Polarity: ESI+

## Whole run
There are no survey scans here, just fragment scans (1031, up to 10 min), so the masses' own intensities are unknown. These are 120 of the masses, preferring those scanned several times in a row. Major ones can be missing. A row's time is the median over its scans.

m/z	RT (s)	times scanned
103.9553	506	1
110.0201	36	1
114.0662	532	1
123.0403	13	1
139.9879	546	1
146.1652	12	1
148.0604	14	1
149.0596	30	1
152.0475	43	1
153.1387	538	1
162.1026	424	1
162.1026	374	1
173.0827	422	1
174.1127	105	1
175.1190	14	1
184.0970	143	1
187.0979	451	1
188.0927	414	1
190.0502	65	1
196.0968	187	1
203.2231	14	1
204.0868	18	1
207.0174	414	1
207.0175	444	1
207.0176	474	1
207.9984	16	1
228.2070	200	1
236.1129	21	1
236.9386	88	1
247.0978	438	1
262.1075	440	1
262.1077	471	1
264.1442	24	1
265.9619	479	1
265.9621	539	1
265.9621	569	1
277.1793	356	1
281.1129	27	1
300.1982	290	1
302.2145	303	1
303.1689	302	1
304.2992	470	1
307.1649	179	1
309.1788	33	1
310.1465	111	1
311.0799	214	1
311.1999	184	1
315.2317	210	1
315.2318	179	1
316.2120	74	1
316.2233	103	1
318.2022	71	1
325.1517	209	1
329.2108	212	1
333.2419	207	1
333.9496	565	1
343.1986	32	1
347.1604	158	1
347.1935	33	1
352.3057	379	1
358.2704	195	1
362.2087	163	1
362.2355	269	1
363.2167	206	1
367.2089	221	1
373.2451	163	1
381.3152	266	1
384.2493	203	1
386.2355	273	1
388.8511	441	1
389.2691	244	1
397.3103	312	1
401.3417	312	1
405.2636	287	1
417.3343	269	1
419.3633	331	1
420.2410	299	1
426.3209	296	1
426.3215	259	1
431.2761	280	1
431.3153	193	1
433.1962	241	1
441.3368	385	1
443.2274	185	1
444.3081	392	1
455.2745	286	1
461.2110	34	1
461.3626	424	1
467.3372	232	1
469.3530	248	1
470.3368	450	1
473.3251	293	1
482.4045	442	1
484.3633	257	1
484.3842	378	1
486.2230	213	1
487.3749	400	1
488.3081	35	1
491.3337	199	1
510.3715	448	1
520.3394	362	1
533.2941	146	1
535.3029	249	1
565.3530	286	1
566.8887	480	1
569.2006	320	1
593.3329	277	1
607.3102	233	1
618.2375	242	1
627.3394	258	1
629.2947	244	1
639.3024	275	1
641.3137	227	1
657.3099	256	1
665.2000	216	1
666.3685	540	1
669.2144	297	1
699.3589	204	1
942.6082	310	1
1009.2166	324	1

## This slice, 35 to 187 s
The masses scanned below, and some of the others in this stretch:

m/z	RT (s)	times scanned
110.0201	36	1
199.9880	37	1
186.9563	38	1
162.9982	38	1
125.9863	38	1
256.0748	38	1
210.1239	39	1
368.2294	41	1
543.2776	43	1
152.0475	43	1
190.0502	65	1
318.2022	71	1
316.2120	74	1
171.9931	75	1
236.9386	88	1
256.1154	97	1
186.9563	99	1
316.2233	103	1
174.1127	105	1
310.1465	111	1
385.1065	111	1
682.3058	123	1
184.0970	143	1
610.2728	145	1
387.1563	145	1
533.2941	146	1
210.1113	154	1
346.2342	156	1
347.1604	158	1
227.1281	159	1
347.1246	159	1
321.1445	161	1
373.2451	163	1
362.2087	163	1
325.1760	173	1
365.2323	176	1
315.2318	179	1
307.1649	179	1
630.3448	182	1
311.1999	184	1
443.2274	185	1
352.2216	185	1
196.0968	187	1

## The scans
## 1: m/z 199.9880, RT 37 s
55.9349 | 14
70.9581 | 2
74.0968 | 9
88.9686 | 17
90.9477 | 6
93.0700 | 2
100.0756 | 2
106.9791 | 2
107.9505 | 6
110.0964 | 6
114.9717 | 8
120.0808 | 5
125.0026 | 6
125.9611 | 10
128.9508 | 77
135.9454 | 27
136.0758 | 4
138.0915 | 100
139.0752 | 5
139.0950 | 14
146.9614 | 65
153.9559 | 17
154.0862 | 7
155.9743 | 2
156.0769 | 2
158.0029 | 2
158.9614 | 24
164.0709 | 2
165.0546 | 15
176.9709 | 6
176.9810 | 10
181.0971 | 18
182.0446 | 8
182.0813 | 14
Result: Likely inorganic or metal-containing ion. Confidence 0.80.

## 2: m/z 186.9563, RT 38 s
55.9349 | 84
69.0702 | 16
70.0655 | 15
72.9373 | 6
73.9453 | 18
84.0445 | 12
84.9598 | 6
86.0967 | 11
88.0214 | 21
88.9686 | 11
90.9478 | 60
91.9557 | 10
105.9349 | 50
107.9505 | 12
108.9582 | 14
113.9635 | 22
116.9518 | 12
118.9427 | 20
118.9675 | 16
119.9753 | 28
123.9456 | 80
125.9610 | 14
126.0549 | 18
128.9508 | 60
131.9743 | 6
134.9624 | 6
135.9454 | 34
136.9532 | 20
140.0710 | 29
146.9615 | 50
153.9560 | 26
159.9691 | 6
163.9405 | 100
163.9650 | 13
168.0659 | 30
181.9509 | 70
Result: Likely inorganic or metal-containing ion. Confidence 0.80.

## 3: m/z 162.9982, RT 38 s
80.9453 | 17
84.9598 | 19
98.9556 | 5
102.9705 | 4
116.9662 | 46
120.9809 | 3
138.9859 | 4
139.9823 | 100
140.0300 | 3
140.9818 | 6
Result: Likely inorganic or metal-containing ion. Confidence 0.80.

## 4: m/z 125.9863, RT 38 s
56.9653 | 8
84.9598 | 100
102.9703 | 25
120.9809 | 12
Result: Probably not a sample metabolite as such: calcium adduct ion, CaC3H4NO2+. Confidence 0.65.

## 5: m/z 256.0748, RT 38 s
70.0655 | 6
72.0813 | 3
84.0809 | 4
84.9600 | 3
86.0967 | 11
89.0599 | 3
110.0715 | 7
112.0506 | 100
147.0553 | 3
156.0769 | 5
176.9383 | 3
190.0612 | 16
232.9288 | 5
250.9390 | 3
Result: Formula candidates: C10H14N3O3S+, score 0.75. If C10H14N3O3S+: assigned product ions: 190.0612 C9H8N3O2+, 112.0506 C4H6N3O+.

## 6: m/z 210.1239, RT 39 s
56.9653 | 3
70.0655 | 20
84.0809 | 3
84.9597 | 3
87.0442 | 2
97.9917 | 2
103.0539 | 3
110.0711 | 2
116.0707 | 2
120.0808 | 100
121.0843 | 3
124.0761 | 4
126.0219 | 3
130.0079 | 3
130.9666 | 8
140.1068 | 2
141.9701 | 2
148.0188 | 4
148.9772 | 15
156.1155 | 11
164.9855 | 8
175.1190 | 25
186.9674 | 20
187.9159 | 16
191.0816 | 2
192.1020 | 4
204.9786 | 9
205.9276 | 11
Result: Ion formula probably C10H16N3O2+. This ion alone may not settle the call. Confidence 0.86.

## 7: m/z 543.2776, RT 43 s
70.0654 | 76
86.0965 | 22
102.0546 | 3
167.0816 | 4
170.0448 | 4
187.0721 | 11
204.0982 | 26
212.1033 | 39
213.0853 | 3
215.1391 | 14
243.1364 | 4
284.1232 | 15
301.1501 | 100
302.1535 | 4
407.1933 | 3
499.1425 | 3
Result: Assigned ions: 212.1033 C9H14N3O3+, 204.0982 C7H14N3O4+, 70.0654 C4H8N+. Ion C23H39N6O9+, likely [M+H]+ of C23H38N6O9; structure open. Confidence 0.90.

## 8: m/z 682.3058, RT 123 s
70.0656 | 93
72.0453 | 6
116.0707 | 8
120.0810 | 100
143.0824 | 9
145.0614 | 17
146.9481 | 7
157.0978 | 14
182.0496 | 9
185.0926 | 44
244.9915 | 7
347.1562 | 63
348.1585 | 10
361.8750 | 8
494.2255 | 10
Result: Assigned product ions: 120.0810 C8H10N+, 70.0656 C4H8N+. Ion C29H44N7O12+, likely [M+H]+ of C29H43N7O12; structure open. Confidence 0.88.
Ranked candidates for C29H43N7O12 [M+H]+:
CC(O)C(NC(=O)C(N)CO)C(=O)NC(Cc1ccccc1)C(=O)N1CCCC1C(=O)NC(CO)C(=O)NC(CO)C(=O)NCC(=O)O (in silico): 0.14
CC(O)C(N)C(=O)NC(CO)C(=O)NC(Cc1ccccc1)C(=O)N1CCCC1C(=O)NC(CO)C(=O)NC(CO)C(=O)NCC(=O)O (in silico): 0.03
none of these: 0.83

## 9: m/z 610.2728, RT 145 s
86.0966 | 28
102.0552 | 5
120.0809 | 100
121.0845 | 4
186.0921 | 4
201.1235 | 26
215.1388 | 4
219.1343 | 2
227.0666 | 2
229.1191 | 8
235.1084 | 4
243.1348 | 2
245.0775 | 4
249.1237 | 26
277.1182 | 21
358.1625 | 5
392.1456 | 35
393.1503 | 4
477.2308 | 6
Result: Ion C27H40N5O11+, likely [M+H]+ of C27H39N5O11; structure open. Confidence 0.99. Class: Polypeptides.
Ranked candidates for C27H39N5O11 [M+H]+:
CCC(C)C(NC(=O)C(CC(=O)O)NC(=O)C(CCC(=O)O)NC(=O)C(N)Cc1ccccc1)C(=O)NC(CO)C(=O)O (in silico): 0.12
CC(C)CC(NC(=O)C(CC(=O)O)NC(=O)C(CCC(=O)O)NC(=O)C(N)Cc1ccccc1)C(=O)NC(CO)C(=O)O (in silico): 0.04
none of these: 0.84

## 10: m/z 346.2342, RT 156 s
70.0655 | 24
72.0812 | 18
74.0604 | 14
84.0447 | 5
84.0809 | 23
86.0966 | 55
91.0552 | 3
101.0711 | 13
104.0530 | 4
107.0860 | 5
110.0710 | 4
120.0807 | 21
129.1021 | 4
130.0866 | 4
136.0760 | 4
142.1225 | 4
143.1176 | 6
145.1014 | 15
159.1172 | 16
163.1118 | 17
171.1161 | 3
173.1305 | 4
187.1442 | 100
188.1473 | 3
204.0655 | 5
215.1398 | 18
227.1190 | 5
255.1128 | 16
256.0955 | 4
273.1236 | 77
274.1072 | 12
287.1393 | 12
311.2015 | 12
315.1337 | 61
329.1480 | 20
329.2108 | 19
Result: Peaks explained: 187.1442 C9H19N2O2+, 120.0807 C8H10N+, 86.0966 C5H12N+, 84.0809 C5H10N+, 72.0812 C4H10N+, 70.0655 C4H8N+. Ion C16H32N3O5+, likely [M+H]+ of C16H31N3O5; structure open. Confidence 0.95.

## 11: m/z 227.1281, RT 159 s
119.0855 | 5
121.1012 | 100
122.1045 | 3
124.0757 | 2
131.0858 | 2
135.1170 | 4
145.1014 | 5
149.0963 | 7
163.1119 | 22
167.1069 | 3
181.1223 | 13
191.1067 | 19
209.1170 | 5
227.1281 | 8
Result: Fragments: 209.1170 C12H17O3+, 191.1067 C12H15O2+, 181.1223 C11H17O2+, 163.1119 C11H15O+, 149.0963 C10H13O+, 121.1012 C9H13+. Level 3: related to the [M+H]+ ion of 2-Methyl-3-methoxy-4-phenylbutyric acid, COC(Cc1ccccc1)C(C)C(=O)O, with +H2O (+18.0106 Da). 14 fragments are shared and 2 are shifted. Ion formula C12H19O4+. Treat the relationship as a lead only.

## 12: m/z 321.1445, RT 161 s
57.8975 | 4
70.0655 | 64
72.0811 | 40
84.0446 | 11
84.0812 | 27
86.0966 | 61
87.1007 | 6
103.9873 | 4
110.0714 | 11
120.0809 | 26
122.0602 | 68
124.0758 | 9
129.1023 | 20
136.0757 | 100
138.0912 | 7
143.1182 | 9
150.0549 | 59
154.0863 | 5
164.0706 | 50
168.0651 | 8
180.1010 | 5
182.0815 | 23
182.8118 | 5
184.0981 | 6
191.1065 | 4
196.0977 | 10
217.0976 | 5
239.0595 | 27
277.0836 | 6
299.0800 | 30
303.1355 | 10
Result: Fragments: 136.0757 C8H10NO+, 122.0602 C7H8NO+. Ion formula probably C16H21N2O5+. Confidence 0.56.
Ranked candidates for C16H20N2O5 [M+H]+:
CC1=C(O)C(=CO)C(CO)=CN1Cc1cnc(C)c(O)c1CO: 0.07
Cc1ncc(Cc2nc(C)c(O)c(CO)c2CO)c(CO)c1O: 0.04
Cc1ncc(CO)c(Cc2nc(C)c(O)c(CO)c2CO)c1O: 0.04
CC1=C(O)C(=CO)C(CO)=CN1Cc1c(CO)cnc(C)c1O: 0.03
none of these: 0.82

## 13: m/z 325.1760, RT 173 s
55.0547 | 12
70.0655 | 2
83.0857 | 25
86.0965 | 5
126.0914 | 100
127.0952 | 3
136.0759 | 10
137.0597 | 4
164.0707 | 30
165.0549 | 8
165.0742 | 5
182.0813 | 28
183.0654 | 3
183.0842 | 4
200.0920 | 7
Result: Fragment formulas: 182.0813 C9H12NO3+, 164.0707 C9H10NO2+, 136.0759 C8H10NO+, 126.0914 C7H12NO+, 83.0857 C6H11+, 55.0547 C4H7+. Ion formula probably C16H25N2O5+. Confidence 0.58.

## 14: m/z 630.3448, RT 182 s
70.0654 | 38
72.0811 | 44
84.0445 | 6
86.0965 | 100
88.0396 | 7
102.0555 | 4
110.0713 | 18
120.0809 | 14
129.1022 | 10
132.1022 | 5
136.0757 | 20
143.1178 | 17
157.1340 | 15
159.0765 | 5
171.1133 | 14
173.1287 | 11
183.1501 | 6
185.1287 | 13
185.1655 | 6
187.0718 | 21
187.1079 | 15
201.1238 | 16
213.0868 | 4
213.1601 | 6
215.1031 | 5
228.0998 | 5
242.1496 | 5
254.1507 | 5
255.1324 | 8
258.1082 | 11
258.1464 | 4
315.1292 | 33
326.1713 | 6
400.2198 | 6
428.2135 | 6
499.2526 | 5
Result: Assigned product ions: 86.0965 C5H12N+, 72.0811 C4H10N+, 70.0654 C4H8N+. Ion C27H48N7O10+, likely [M+H]+ of C27H47N7O10; structure open. Confidence 0.90.

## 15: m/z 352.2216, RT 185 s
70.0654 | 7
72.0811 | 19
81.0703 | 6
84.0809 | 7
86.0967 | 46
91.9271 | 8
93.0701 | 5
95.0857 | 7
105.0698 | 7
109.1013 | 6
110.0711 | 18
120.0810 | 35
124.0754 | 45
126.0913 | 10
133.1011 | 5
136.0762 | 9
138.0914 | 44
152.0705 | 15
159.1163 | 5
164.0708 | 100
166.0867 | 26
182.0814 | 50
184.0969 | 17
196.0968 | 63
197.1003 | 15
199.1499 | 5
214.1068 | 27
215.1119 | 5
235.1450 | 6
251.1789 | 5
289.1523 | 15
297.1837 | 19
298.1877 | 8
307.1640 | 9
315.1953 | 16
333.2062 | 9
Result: Fragment formulas: 196.0968 C10H14NO3+, 182.0814 C9H12NO3+, 164.0708 C9H10NO2+, 86.0967 C5H12N+. Ion formula probably C18H30N3O4+. Confidence 0.70.

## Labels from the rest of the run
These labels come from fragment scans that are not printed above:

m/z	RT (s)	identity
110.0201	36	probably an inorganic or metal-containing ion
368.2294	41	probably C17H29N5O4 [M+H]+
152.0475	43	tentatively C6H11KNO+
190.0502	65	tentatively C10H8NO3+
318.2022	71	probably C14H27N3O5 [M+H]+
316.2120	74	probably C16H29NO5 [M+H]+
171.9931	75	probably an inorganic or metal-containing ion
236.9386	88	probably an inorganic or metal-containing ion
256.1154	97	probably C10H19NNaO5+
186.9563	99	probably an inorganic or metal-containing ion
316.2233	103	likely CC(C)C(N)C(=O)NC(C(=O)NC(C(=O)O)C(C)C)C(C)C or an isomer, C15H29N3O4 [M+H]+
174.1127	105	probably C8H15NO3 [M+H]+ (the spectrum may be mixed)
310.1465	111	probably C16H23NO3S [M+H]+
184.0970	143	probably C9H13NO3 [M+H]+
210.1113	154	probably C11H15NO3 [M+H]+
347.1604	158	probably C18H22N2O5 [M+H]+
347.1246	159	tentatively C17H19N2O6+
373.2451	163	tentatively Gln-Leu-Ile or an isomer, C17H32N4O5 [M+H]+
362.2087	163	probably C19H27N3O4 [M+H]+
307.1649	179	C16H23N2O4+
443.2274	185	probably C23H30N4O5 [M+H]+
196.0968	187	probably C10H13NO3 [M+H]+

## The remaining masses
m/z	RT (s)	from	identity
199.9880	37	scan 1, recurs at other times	probably an inorganic or metal-containing ion (perhaps background, or a peak's tail)
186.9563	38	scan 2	probably an inorganic or metal-containing ion
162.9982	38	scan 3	probably an inorganic or metal-containing ion
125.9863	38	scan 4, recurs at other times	probably a calcium adduct ion (perhaps background, or a peak's tail)
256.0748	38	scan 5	unknown
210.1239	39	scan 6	tentatively C10H16N3O2+
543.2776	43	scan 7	probably C23H38N6O9 [M+H]+
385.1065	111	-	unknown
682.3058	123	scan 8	probably C29H43N7O12 [M+H]+
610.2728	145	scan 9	probably C27H39N5O11 [M+H]+
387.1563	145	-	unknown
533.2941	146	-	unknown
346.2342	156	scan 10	probably C16H31N3O5 [M+H]+
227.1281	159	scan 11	C12H19O4+
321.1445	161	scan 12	tentatively C16H21N2O5+
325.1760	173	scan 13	tentatively C16H25N2O5+
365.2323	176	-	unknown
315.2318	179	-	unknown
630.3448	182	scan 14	probably C27H47N7O10 [M+H]+
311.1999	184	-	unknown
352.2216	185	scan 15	tentatively C18H30N3O4+